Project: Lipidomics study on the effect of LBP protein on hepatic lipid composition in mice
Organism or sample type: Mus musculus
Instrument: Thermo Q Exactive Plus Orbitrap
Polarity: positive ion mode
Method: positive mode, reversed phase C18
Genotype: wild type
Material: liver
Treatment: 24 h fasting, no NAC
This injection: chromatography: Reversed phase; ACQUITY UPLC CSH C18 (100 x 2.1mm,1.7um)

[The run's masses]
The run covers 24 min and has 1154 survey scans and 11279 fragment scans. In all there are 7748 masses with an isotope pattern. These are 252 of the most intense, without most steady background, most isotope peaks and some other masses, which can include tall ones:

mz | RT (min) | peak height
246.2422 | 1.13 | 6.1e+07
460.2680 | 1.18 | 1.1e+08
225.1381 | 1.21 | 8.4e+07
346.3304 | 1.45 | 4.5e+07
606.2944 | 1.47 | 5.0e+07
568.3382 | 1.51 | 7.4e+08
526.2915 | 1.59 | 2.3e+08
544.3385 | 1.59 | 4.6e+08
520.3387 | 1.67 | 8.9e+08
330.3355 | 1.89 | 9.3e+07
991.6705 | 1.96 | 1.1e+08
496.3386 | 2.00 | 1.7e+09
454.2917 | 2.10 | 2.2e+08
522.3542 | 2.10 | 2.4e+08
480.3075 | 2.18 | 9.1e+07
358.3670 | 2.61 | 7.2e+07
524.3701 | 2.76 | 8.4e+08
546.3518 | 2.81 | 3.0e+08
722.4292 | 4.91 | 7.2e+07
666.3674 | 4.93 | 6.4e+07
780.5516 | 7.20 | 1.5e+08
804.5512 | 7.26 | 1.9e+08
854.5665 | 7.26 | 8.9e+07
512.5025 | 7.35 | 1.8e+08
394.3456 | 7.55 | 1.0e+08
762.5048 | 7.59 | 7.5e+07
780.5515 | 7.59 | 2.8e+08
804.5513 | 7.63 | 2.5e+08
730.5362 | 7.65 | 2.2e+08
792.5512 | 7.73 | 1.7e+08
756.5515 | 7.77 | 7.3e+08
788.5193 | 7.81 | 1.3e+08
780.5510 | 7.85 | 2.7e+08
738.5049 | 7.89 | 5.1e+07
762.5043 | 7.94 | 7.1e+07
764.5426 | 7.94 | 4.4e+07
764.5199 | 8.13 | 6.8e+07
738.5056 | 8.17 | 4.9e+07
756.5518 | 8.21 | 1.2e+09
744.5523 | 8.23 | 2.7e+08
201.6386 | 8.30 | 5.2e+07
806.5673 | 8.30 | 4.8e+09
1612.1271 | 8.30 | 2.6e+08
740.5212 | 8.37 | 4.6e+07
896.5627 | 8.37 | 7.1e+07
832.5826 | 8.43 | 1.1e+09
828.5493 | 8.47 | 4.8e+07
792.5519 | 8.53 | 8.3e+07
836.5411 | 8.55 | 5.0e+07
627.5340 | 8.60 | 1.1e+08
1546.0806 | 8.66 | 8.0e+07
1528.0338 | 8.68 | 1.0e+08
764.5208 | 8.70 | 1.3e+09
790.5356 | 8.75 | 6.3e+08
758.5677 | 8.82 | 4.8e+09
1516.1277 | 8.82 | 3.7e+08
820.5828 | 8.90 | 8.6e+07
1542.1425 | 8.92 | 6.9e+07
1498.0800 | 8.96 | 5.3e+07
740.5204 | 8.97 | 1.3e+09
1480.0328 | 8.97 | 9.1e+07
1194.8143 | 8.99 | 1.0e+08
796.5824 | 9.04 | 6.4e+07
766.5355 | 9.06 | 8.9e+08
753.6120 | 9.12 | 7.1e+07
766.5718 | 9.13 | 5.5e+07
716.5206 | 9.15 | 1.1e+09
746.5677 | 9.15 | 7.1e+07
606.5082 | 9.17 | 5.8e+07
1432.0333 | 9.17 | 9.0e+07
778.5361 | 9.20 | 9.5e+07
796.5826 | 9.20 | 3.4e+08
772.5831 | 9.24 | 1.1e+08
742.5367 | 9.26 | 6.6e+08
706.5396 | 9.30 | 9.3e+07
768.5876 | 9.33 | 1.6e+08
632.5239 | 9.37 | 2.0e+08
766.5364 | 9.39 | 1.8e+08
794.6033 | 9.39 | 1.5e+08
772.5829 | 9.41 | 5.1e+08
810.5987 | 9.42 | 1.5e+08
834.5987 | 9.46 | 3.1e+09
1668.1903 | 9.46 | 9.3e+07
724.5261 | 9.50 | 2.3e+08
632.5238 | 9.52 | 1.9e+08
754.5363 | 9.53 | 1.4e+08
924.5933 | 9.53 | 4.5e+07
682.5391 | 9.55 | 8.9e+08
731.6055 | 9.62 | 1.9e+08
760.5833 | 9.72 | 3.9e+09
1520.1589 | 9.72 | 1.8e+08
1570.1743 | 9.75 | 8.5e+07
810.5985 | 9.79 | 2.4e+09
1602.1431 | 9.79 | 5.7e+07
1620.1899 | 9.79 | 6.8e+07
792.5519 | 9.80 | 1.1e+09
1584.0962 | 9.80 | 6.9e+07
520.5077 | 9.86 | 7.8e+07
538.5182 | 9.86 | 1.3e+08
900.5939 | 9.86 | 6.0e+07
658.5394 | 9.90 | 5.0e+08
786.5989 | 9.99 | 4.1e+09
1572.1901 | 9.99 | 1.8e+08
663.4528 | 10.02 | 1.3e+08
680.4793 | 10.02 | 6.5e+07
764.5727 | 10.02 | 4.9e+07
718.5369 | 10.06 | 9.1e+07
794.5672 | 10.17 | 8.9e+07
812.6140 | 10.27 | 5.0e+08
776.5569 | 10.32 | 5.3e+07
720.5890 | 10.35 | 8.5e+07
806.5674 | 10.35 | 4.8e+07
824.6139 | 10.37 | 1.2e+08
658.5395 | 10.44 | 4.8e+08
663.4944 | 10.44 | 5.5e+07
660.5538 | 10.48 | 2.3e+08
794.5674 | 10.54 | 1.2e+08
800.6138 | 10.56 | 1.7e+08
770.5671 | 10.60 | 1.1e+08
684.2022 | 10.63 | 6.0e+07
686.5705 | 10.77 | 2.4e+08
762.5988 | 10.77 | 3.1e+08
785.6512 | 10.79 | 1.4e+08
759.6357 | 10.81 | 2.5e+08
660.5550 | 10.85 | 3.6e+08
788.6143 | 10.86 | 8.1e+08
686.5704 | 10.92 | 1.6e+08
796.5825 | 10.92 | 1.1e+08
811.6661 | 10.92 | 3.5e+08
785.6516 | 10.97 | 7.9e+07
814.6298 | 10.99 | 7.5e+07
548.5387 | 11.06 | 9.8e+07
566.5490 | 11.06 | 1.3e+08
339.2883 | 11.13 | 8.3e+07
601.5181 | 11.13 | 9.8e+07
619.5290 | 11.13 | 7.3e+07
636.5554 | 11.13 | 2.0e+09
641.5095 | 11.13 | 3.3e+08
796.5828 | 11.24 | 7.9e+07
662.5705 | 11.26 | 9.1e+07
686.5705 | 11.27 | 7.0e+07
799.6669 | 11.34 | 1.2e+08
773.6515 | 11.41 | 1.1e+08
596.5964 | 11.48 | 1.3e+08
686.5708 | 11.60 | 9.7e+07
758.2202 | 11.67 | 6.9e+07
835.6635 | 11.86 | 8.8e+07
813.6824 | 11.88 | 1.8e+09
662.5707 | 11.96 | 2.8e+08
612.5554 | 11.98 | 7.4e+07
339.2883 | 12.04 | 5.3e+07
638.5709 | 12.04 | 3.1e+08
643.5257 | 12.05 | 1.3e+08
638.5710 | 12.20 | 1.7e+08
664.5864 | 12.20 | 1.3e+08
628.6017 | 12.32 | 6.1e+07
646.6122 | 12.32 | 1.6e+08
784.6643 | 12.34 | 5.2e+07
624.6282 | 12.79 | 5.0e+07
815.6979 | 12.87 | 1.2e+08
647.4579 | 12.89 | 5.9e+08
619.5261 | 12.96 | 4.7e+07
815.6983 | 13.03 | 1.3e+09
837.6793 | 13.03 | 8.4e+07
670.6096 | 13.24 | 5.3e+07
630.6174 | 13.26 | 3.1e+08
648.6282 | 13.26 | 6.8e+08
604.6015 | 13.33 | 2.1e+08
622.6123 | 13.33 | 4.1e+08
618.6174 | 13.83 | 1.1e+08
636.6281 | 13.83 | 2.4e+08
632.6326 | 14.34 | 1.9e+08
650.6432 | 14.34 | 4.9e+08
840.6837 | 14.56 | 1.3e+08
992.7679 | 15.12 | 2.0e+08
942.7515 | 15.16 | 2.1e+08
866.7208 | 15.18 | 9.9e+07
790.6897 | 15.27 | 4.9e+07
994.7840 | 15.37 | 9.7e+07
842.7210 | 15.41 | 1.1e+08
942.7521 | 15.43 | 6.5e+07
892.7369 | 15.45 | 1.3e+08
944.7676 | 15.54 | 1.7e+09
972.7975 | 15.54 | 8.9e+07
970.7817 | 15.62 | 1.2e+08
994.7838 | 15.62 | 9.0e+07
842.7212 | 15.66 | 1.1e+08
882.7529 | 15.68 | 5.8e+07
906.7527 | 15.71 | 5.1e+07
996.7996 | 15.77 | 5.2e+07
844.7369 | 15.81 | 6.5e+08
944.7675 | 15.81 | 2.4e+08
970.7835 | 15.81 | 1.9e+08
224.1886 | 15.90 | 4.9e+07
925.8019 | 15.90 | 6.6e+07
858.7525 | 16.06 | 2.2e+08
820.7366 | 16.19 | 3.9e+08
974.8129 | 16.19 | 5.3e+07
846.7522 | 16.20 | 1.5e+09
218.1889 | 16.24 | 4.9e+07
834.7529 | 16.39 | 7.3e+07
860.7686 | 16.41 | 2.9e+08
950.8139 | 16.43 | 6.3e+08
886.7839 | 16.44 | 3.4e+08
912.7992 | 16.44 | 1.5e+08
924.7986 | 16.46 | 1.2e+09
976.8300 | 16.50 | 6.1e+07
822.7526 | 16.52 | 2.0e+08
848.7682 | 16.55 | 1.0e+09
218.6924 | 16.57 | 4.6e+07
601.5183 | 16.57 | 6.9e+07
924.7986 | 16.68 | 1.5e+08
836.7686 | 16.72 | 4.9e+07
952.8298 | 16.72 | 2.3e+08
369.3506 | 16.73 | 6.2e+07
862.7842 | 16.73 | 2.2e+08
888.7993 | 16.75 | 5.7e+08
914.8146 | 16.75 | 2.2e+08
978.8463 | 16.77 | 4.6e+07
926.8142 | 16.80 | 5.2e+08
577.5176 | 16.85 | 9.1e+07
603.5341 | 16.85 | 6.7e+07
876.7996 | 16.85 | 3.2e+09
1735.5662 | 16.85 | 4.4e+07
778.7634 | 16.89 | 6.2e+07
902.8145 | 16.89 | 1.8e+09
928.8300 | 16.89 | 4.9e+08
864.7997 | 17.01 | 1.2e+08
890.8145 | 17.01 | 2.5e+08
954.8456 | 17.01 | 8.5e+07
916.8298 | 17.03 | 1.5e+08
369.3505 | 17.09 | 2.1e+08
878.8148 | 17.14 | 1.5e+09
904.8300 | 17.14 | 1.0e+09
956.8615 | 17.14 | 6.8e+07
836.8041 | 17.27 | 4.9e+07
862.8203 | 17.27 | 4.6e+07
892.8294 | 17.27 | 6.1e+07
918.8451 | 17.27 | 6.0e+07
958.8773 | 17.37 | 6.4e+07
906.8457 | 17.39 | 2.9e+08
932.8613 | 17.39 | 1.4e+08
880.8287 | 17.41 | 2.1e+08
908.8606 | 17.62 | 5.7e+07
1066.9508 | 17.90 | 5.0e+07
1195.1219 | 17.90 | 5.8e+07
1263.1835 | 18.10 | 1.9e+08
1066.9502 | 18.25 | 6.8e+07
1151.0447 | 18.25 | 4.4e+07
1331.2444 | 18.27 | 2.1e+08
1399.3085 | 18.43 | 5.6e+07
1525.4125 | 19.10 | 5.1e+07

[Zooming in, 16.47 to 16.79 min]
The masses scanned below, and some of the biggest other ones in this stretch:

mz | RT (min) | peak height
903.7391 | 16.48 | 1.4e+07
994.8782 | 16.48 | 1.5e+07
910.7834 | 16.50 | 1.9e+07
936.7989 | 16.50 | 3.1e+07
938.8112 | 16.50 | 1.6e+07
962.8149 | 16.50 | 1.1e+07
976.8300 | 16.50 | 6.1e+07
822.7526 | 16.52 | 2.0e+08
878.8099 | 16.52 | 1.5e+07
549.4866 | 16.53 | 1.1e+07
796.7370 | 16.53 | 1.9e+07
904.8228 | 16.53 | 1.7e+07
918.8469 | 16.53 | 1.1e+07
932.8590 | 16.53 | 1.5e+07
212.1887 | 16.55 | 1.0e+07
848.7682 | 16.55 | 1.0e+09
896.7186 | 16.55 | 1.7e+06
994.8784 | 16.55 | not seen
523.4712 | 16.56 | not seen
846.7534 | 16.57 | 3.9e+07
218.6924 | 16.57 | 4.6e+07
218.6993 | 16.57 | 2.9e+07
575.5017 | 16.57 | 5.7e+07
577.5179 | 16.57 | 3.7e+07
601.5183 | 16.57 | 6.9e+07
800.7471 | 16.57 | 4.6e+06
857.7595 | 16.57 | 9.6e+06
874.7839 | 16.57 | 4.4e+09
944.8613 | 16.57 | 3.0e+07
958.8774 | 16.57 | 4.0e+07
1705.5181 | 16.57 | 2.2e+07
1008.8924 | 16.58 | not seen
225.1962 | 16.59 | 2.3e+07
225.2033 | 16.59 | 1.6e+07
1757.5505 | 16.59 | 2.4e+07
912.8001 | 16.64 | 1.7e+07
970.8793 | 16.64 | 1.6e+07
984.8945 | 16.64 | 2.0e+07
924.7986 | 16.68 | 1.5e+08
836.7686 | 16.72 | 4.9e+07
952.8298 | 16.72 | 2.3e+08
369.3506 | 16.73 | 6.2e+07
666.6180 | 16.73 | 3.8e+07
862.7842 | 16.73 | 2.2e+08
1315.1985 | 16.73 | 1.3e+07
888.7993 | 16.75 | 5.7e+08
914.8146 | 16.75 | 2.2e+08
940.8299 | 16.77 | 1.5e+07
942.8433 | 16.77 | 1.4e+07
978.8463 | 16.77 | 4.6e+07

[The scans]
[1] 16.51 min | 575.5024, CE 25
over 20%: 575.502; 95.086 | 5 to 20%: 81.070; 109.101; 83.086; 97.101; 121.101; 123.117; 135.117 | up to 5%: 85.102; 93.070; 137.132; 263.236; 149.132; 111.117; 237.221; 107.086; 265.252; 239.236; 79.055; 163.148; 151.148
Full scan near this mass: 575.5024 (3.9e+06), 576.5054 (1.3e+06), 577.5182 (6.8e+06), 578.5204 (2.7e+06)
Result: Tentative composition C37H67O4+. This spectrum alone may not be enough to confirm it. Estimated probability 0.64.
Peak formulas, by exact mass:
- 79.055 = C6H7+
- 81.070 = C6H9+
- 83.086 = C6H11+
- 85.102 = C6H13+
- 93.070 = C7H9+
- 95.086 = C7H11+
- 97.101 = C7H13+
- 107.086 = C8H11+
- 109.101 = C8H13+
- 111.117 = C8H15+
- 121.101 = C9H13+
- 123.117 = C9H15+
- 135.117 = C10H15+
- 137.132 = C10H17+
- 149.132 = C11H17+
- 151.148 = C11H19+
- 163.148 = C12H19+
- 237.221 = C16H29O+
- 239.236 = C16H31O+
- 263.236 = C18H31O+
- 265.252 = C18H33O+
- 575.502 = C37H67O4+ (precursor)

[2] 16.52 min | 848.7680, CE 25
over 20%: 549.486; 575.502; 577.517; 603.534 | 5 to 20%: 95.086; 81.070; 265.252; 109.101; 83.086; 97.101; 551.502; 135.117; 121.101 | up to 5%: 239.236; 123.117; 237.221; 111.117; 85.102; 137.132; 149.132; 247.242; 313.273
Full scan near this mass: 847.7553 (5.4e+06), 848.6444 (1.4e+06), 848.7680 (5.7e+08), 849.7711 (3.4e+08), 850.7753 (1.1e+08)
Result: triacylglycerol; TG 50:2; C53H98O6; [M+NH4]+.
Peak formulas, by exact mass:
- 81.070 = C6H9+
- 83.086 = C6H11+
- 95.086 = C7H11+
- 97.101 = C7H13+
- 109.101 = C8H13+
- 121.101 = C9H13+
- 123.117 = C9H15+
- 135.117 = C10H15+
- 237.221 = C16H29O+
- 265.252 = C18H33O+
- 549.486 = C35H65O4+
- 551.502 = C35H67O4+
- 575.502 = C37H67O4+
- 577.517 = C37H69O4+
- 603.534 = C39H71O4+

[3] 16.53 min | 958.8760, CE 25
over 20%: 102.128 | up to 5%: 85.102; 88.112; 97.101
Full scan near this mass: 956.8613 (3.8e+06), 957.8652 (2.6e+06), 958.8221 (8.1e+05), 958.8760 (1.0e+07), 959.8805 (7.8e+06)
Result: Tentative composition C61H116NO6+. Estimated probability 0.83.

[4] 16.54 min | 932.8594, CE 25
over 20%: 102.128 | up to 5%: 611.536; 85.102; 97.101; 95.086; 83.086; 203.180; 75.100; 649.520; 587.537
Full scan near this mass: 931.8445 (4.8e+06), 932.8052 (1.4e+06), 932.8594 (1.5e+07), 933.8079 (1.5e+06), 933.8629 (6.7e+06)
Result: Tentative composition C59H114NO6+. This scan alone may not settle the call. Estimated probability 0.79.

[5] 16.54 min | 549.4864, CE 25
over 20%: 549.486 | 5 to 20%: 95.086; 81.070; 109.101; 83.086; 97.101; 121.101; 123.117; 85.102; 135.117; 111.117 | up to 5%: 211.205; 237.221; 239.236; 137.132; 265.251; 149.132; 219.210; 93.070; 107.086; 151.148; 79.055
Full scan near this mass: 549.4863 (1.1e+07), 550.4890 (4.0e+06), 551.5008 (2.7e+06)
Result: Elutes with scan 2, whose fragments include this mass, so it may be a piece broken off in the ion source. From this scan alone: Ion formula C35H65O4+; adduct and structure open. Estimated probability 1.00. Likely class: Glycerolipids.
Peak formulas, by exact mass:
- 79.055 = C6H7+
- 81.070 = C6H9+
- 83.086 = C6H11+
- 85.102 = C6H13+
- 93.070 = C7H9+
- 95.086 = C7H11+
- 97.101 = C7H13+
- 107.086 = C8H11+
- 109.101 = C8H13+
- 111.117 = C8H15+
- 121.101 = C9H13+
- 123.117 = C9H15+
- 135.117 = C10H15+
- 137.132 = C10H17+
- 149.132 = C11H17+
- 151.148 = C11H19+
- 211.205 = C14H27O+
- 237.221 = C16H29O+
- 239.236 = C16H31O+
- 549.486 = C35H65O4+ (precursor)

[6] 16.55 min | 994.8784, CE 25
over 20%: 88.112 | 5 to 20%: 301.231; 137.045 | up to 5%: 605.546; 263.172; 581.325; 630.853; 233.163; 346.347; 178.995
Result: Tentative composition C64H116NO6+. Estimated probability 0.87. Likely class: Glycerolipids.
Peak formulas, by exact mass:
- 137.045 = C4H9O5+

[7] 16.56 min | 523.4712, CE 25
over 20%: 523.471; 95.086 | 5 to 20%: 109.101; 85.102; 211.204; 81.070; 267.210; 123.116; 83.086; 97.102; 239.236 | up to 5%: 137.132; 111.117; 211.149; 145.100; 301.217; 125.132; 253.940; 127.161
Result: Tentative composition C33H63O4+. Estimated probability 0.66.
Peak formulas, by exact mass:
- 81.070 = C6H9+
- 83.086 = C6H11+
- 85.102 = C6H13+
- 95.086 = C7H11+
- 97.102 = C7H13+
- 109.101 = C8H13+
- 111.117 = C8H15+
- 123.116 = C9H15+
- 125.132 = C9H17+
- 137.132 = C10H17+
- 211.149 = C16H19+
- 239.236 = C16H31O+
- 523.471 = C33H63O4+ (precursor)

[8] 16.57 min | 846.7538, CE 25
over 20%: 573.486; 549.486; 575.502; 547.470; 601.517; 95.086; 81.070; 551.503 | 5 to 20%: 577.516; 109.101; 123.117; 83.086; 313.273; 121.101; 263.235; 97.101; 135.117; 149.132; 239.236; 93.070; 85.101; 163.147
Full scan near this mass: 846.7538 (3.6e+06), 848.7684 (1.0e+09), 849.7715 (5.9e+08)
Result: Level 3: TG 50:3 | C53H96O6 | [M+NH4]+. Only the total of carbons and double bonds is known.
Peak formulas, by exact mass:
- 81.070 = C6H9+
- 83.086 = C6H11+
- 85.101 = C6H13+
- 93.070 = C7H9+
- 95.086 = C7H11+
- 97.101 = C7H13+
- 109.101 = C8H13+
- 121.101 = C9H13+
- 123.117 = C9H15+
- 135.117 = C10H15+
- 149.132 = C11H17+
- 547.470 = C35H63O4+
- 551.503 = C35H67O4+
- 573.486 = C37H65O4+
- 575.502 = C37H67O4+

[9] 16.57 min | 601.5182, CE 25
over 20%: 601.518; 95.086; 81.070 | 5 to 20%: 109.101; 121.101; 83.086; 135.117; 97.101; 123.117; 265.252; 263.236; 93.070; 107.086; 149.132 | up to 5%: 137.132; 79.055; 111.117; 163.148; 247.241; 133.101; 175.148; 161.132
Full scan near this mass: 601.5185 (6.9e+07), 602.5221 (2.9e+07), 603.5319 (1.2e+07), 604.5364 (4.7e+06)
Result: Ion formula C39H69O4+; adduct and structure open. Estimated probability 1.00.
Peak formulas, by exact mass:
- 79.055 = C6H7+
- 81.070 = C6H9+
- 83.086 = C6H11+
- 93.070 = C7H9+
- 95.086 = C7H11+
- 97.101 = C7H13+
- 107.086 = C8H11+
- 109.101 = C8H13+
- 111.117 = C8H15+
- 121.101 = C9H13+
- 123.117 = C9H15+
- 133.101 = C10H13+
- 135.117 = C10H15+
- 137.132 = C10H17+
- 149.132 = C11H17+
- 161.132 = C12H17+
- 163.148 = C12H19+
- 175.148 = C13H19+
- 247.241 = C18H31+
- 263.236 = C18H31O+
- 265.252 = C18H33O+
- 601.518 = C39H69O4+ (precursor)

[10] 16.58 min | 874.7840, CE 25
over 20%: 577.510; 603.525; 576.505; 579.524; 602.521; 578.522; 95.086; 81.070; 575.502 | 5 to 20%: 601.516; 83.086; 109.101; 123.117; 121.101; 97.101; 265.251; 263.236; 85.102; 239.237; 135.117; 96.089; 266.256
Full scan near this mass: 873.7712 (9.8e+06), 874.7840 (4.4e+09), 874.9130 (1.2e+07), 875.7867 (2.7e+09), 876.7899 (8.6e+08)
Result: Ion formula C55H104NO6+; adduct and structure open. Estimated probability 0.99. Likely class: Glycerolipids.
Peak formulas, by exact mass:
- 81.070 = C6H9+
- 83.086 = C6H11+
- 85.102 = C6H13+
- 95.086 = C7H11+
- 97.101 = C7H13+
- 109.101 = C8H13+
- 121.101 = C9H13+
- 123.117 = C9H15+
- 135.117 = C10H15+
- 239.237 = C16H31O+
- 575.502 = C37H67O4+
- 577.510 = C36H67NO4+•
- 603.525 = C38H69NO4+•

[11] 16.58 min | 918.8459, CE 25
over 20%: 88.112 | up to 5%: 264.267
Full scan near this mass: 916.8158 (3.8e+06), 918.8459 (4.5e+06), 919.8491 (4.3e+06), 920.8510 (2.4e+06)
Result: Ion formula C58H112NO6+; adduct and structure open. Estimated probability 0.94. Likely class: Glycerolipids.

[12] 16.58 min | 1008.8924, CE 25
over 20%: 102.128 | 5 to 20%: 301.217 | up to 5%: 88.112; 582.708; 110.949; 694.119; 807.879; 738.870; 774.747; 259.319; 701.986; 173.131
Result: Ion formula C65H118NO6+; adduct and structure open. Estimated probability 0.94. Likely class: Glycerolipids.
Peak formulas, by exact mass:
- 301.217 = C20H29O2+

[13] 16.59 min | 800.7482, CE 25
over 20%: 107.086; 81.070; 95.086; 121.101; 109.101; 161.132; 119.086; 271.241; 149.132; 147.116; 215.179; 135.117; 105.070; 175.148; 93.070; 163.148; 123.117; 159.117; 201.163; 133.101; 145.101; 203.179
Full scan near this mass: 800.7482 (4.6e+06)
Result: Small ions: 161.132 C12H17+, 159.117 C12H15+, 149.132 C11H17+, 147.116 C11H15+, 145.101 C11H13+, 135.117 C10H15+, 133.101 C10H13+, 123.117 C9H15+, 121.101 C9H13+, 119.086 C9H11+, 109.101 C8H13+, 107.086 C8H11+, 105.070 C8H9+, 95.086 C7H11+, 93.070 C7H9+, 81.070 C6H9+.

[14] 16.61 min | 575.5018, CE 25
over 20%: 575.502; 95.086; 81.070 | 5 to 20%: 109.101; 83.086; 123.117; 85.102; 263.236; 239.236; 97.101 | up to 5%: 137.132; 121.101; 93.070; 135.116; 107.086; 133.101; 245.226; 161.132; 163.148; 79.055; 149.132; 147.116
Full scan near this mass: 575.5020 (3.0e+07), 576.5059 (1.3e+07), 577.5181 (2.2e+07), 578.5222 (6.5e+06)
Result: Ion formula C37H67O4+; adduct and structure open. Estimated probability 1.00. Likely class: Glycerolipids.
Peak formulas, by exact mass:
- 79.055 = C6H7+
- 81.070 = C6H9+
- 83.086 = C6H11+
- 85.102 = C6H13+
- 93.070 = C7H9+
- 95.086 = C7H11+
- 97.101 = C7H13+
- 107.086 = C8H11+
- 109.101 = C8H13+
- 121.101 = C9H13+
- 123.117 = C9H15+
- 133.101 = C10H13+
- 135.116 = C10H15+
- 137.132 = C10H17+
- 147.116 = C11H15+
- 149.132 = C11H17+
- 161.132 = C12H17+
- 163.148 = C12H19+
- 245.226 = C18H29+
- 263.236 = C18H31O+
- 575.502 = C37H67O4+ (precursor)

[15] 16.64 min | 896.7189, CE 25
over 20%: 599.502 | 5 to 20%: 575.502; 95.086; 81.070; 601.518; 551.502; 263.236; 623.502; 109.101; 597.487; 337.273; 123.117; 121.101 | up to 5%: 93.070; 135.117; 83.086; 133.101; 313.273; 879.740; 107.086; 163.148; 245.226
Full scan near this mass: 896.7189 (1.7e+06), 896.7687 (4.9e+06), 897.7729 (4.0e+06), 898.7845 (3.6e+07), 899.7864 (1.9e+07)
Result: Small ions: 123.117 C9H15+, 121.101 C9H13+, 109.101 C8H13+, 95.086 C7H11+, 81.070 C6H9+. The spectrum may be mixed.

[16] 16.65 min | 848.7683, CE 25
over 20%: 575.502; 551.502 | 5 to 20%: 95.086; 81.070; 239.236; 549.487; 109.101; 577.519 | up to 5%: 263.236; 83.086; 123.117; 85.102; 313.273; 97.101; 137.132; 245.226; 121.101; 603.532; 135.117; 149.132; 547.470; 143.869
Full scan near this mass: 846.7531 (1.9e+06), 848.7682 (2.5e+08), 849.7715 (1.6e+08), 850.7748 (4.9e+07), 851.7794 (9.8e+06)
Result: Level 3: TG 50:2 | C53H98O6 | [M+NH4]+.
Peak formulas, by exact mass:
- 81.070 = C6H9+
- 83.086 = C6H11+
- 95.086 = C7H11+
- 109.101 = C8H13+
- 123.117 = C9H15+
- 239.236 = C16H31O+
- 263.236 = C18H31O+
- 549.487 = C35H65O4+
- 551.502 = C35H67O4+
- 575.502 = C37H67O4+
- 577.519 = C37H69O4+

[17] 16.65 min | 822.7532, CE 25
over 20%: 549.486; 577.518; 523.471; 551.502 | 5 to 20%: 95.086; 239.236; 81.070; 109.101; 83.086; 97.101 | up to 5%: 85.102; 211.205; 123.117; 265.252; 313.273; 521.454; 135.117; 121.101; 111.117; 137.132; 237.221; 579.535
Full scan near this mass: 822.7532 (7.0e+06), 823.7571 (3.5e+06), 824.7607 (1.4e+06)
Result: Lipid: TG 48:1 (C51H96O6, [M+NH4]+).
Peak formulas, by exact mass:
- 81.070 = C6H9+
- 83.086 = C6H11+
- 85.102 = C6H13+
- 95.086 = C7H11+
- 97.101 = C7H13+
- 109.101 = C8H13+
- 123.117 = C9H15+
- 211.205 = C14H27O+
- 239.236 = C16H31O+
- 523.471 = C33H63O4+
- 549.486 = C35H65O4+
- 551.502 = C35H67O4+
- 577.518 = C37H69O4+

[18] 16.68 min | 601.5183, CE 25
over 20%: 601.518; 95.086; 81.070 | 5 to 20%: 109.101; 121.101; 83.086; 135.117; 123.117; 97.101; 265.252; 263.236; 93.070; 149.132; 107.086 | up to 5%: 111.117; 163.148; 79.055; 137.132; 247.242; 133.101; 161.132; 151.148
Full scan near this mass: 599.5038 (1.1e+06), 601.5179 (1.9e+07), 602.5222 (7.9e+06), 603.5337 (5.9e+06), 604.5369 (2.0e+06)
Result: Ion formula C39H69O4+; adduct and structure open. Estimated probability 1.00.
Peak formulas, by exact mass:
- 79.055 = C6H7+
- 81.070 = C6H9+
- 83.086 = C6H11+
- 93.070 = C7H9+
- 95.086 = C7H11+
- 97.101 = C7H13+
- 107.086 = C8H11+
- 109.101 = C8H13+
- 111.117 = C8H15+
- 121.101 = C9H13+
- 123.117 = C9H15+
- 133.101 = C10H13+
- 135.117 = C10H15+
- 137.132 = C10H17+
- 149.132 = C11H17+
- 151.148 = C11H19+
- 161.132 = C12H17+
- 163.148 = C12H19+
- 247.242 = C18H31+
- 263.236 = C18H31O+
- 265.252 = C18H33O+
- 601.518 = C39H69O4+ (precursor)

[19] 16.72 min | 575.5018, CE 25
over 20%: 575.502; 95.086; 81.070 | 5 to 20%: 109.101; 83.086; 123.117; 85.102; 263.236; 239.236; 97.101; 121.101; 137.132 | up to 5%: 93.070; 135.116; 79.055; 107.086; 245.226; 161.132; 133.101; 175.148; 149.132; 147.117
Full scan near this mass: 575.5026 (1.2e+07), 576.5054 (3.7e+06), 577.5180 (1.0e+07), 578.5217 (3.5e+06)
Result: Ion formula C37H67O4+; adduct and structure open. Estimated probability 1.00. Likely class: Glycerolipids.
Peak formulas, by exact mass:
- 79.055 = C6H7+
- 81.070 = C6H9+
- 83.086 = C6H11+
- 85.102 = C6H13+
- 93.070 = C7H9+
- 95.086 = C7H11+
- 97.101 = C7H13+
- 107.086 = C8H11+
- 109.101 = C8H13+
- 121.101 = C9H13+
- 123.117 = C9H15+
- 133.101 = C10H13+
- 135.116 = C10H15+
- 137.132 = C10H17+
- 147.117 = C11H15+
- 149.132 = C11H17+
- 161.132 = C12H17+
- 175.148 = C13H19+
- 239.236 = C16H31O+
- 245.226 = C18H29+
- 263.236 = C18H31O+
- 575.502 = C37H67O4+ (precursor)

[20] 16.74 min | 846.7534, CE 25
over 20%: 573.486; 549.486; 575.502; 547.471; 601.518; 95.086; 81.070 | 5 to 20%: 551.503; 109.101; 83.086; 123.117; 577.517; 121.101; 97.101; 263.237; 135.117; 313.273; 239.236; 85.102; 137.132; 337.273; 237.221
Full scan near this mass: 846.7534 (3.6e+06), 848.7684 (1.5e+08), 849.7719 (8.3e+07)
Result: triacylglycerol; TG 50:3; C53H96O6; [M+NH4]+.
Peak formulas, by exact mass:
- 81.070 = C6H9+
- 83.086 = C6H11+
- 85.102 = C6H13+
- 95.086 = C7H11+
- 97.101 = C7H13+
- 109.101 = C8H13+
- 121.101 = C9H13+
- 123.117 = C9H15+
- 135.117 = C10H15+
- 137.132 = C10H17+
- 237.221 = C16H29O+
- 239.236 = C16H31O+
- 263.237 = C18H31O+
- 313.273 = C19H37O3+
- 337.273 = C21H37O3+
- 547.471 = C35H63O4+
- 551.503 = C35H67O4+
- 573.486 = C37H65O4+
- 575.502 = C37H67O4+
- 601.518 = C39H69O4+

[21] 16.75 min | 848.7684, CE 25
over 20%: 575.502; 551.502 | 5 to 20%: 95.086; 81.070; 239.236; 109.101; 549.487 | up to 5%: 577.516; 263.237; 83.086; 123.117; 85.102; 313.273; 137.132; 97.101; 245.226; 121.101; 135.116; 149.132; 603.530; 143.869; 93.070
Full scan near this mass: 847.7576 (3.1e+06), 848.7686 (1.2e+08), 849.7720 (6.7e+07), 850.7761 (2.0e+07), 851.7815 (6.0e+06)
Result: Level 3: TG 50:2 | C53H98O6 | [M+NH4]+.
Peak formulas, by exact mass:
- 81.070 = C6H9+
- 83.086 = C6H11+
- 95.086 = C7H11+
- 109.101 = C8H13+
- 123.117 = C9H15+
- 263.237 = C18H31O+
- 549.487 = C35H65O4+
- 551.502 = C35H67O4+
- 575.502 = C37H67O4+

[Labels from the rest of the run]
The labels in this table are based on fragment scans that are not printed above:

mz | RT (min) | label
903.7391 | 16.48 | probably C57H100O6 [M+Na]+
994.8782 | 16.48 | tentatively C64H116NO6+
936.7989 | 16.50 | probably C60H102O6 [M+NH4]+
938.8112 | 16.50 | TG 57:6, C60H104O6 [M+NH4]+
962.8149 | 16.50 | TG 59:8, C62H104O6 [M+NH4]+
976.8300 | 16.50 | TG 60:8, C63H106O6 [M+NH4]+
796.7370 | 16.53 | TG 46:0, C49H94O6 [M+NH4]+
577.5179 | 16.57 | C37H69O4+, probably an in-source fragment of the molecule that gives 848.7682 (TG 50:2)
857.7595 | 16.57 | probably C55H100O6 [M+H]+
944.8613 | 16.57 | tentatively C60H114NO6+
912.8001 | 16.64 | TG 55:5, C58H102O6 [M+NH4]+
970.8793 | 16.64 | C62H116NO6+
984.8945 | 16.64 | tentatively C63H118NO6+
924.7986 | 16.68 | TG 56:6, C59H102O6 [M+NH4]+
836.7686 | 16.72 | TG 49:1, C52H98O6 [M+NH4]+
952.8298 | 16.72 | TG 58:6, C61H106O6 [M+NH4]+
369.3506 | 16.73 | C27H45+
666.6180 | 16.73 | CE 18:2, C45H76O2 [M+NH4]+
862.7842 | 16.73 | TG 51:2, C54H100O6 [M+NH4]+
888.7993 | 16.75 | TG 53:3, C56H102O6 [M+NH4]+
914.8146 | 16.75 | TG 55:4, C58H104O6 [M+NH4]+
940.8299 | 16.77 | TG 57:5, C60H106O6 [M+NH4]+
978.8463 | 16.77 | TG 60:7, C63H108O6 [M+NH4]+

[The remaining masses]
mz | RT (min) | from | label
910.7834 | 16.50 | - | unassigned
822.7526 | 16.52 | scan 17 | TG 48:1, C51H96O6 [M+NH4]+
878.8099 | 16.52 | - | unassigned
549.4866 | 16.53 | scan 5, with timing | C35H65O4+, probably an in-source fragment of the molecule that gives 848.7682 (TG 50:2)
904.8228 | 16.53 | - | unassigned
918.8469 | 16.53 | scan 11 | C58H112NO6+
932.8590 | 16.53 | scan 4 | tentatively C59H114NO6+
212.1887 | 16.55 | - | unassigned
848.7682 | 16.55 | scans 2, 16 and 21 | TG 50:2, C53H98O6 [M+NH4]+
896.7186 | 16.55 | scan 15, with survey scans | probably an isotope peak of 895.7100
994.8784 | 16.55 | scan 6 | tentatively C64H116NO6+ (not in the survey scan, so doubtful)
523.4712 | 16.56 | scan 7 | tentatively C33H63O4+ (not in the survey scan, so doubtful)
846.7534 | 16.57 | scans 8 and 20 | TG 50:3, C53H96O6 [M+NH4]+
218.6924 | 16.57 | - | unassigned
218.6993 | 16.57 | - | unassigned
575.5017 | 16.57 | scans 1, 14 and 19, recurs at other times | tentatively C37H67O4+ (perhaps background, or a peak's tail)
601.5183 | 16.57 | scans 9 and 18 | C39H69O4+
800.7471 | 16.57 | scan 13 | unassigned
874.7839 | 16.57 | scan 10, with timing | probably [M+NH4]+ of the molecule that gives 857.7595 (C55H100O6)
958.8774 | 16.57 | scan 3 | tentatively C61H116NO6+
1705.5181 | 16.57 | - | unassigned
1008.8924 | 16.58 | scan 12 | C65H118NO6+ (not in the survey scan, so doubtful)
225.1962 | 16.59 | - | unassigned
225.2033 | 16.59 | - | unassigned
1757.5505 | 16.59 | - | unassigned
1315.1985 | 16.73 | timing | probably [2M+NH4]+ of the molecule that gives 666.6180 (CE 18:2)
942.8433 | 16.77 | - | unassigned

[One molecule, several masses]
- At 16.55 min, 3 masses probably come from one molecule, TG 50:2 (C53H98O6): 848.7682 [M+NH4]+, 549.4866 fragment and 577.5179 fragment.
- At 16.57 min, 2 masses probably come from one molecule, C55H100O6: 857.7595 [M+H]+ and 874.7839 [M+NH4]+.
- At 16.73 min, 2 masses probably come from one molecule, CE 18:2 (C45H76O2): 666.6180 [M+NH4]+ and 1315.1985 [2M+NH4]+.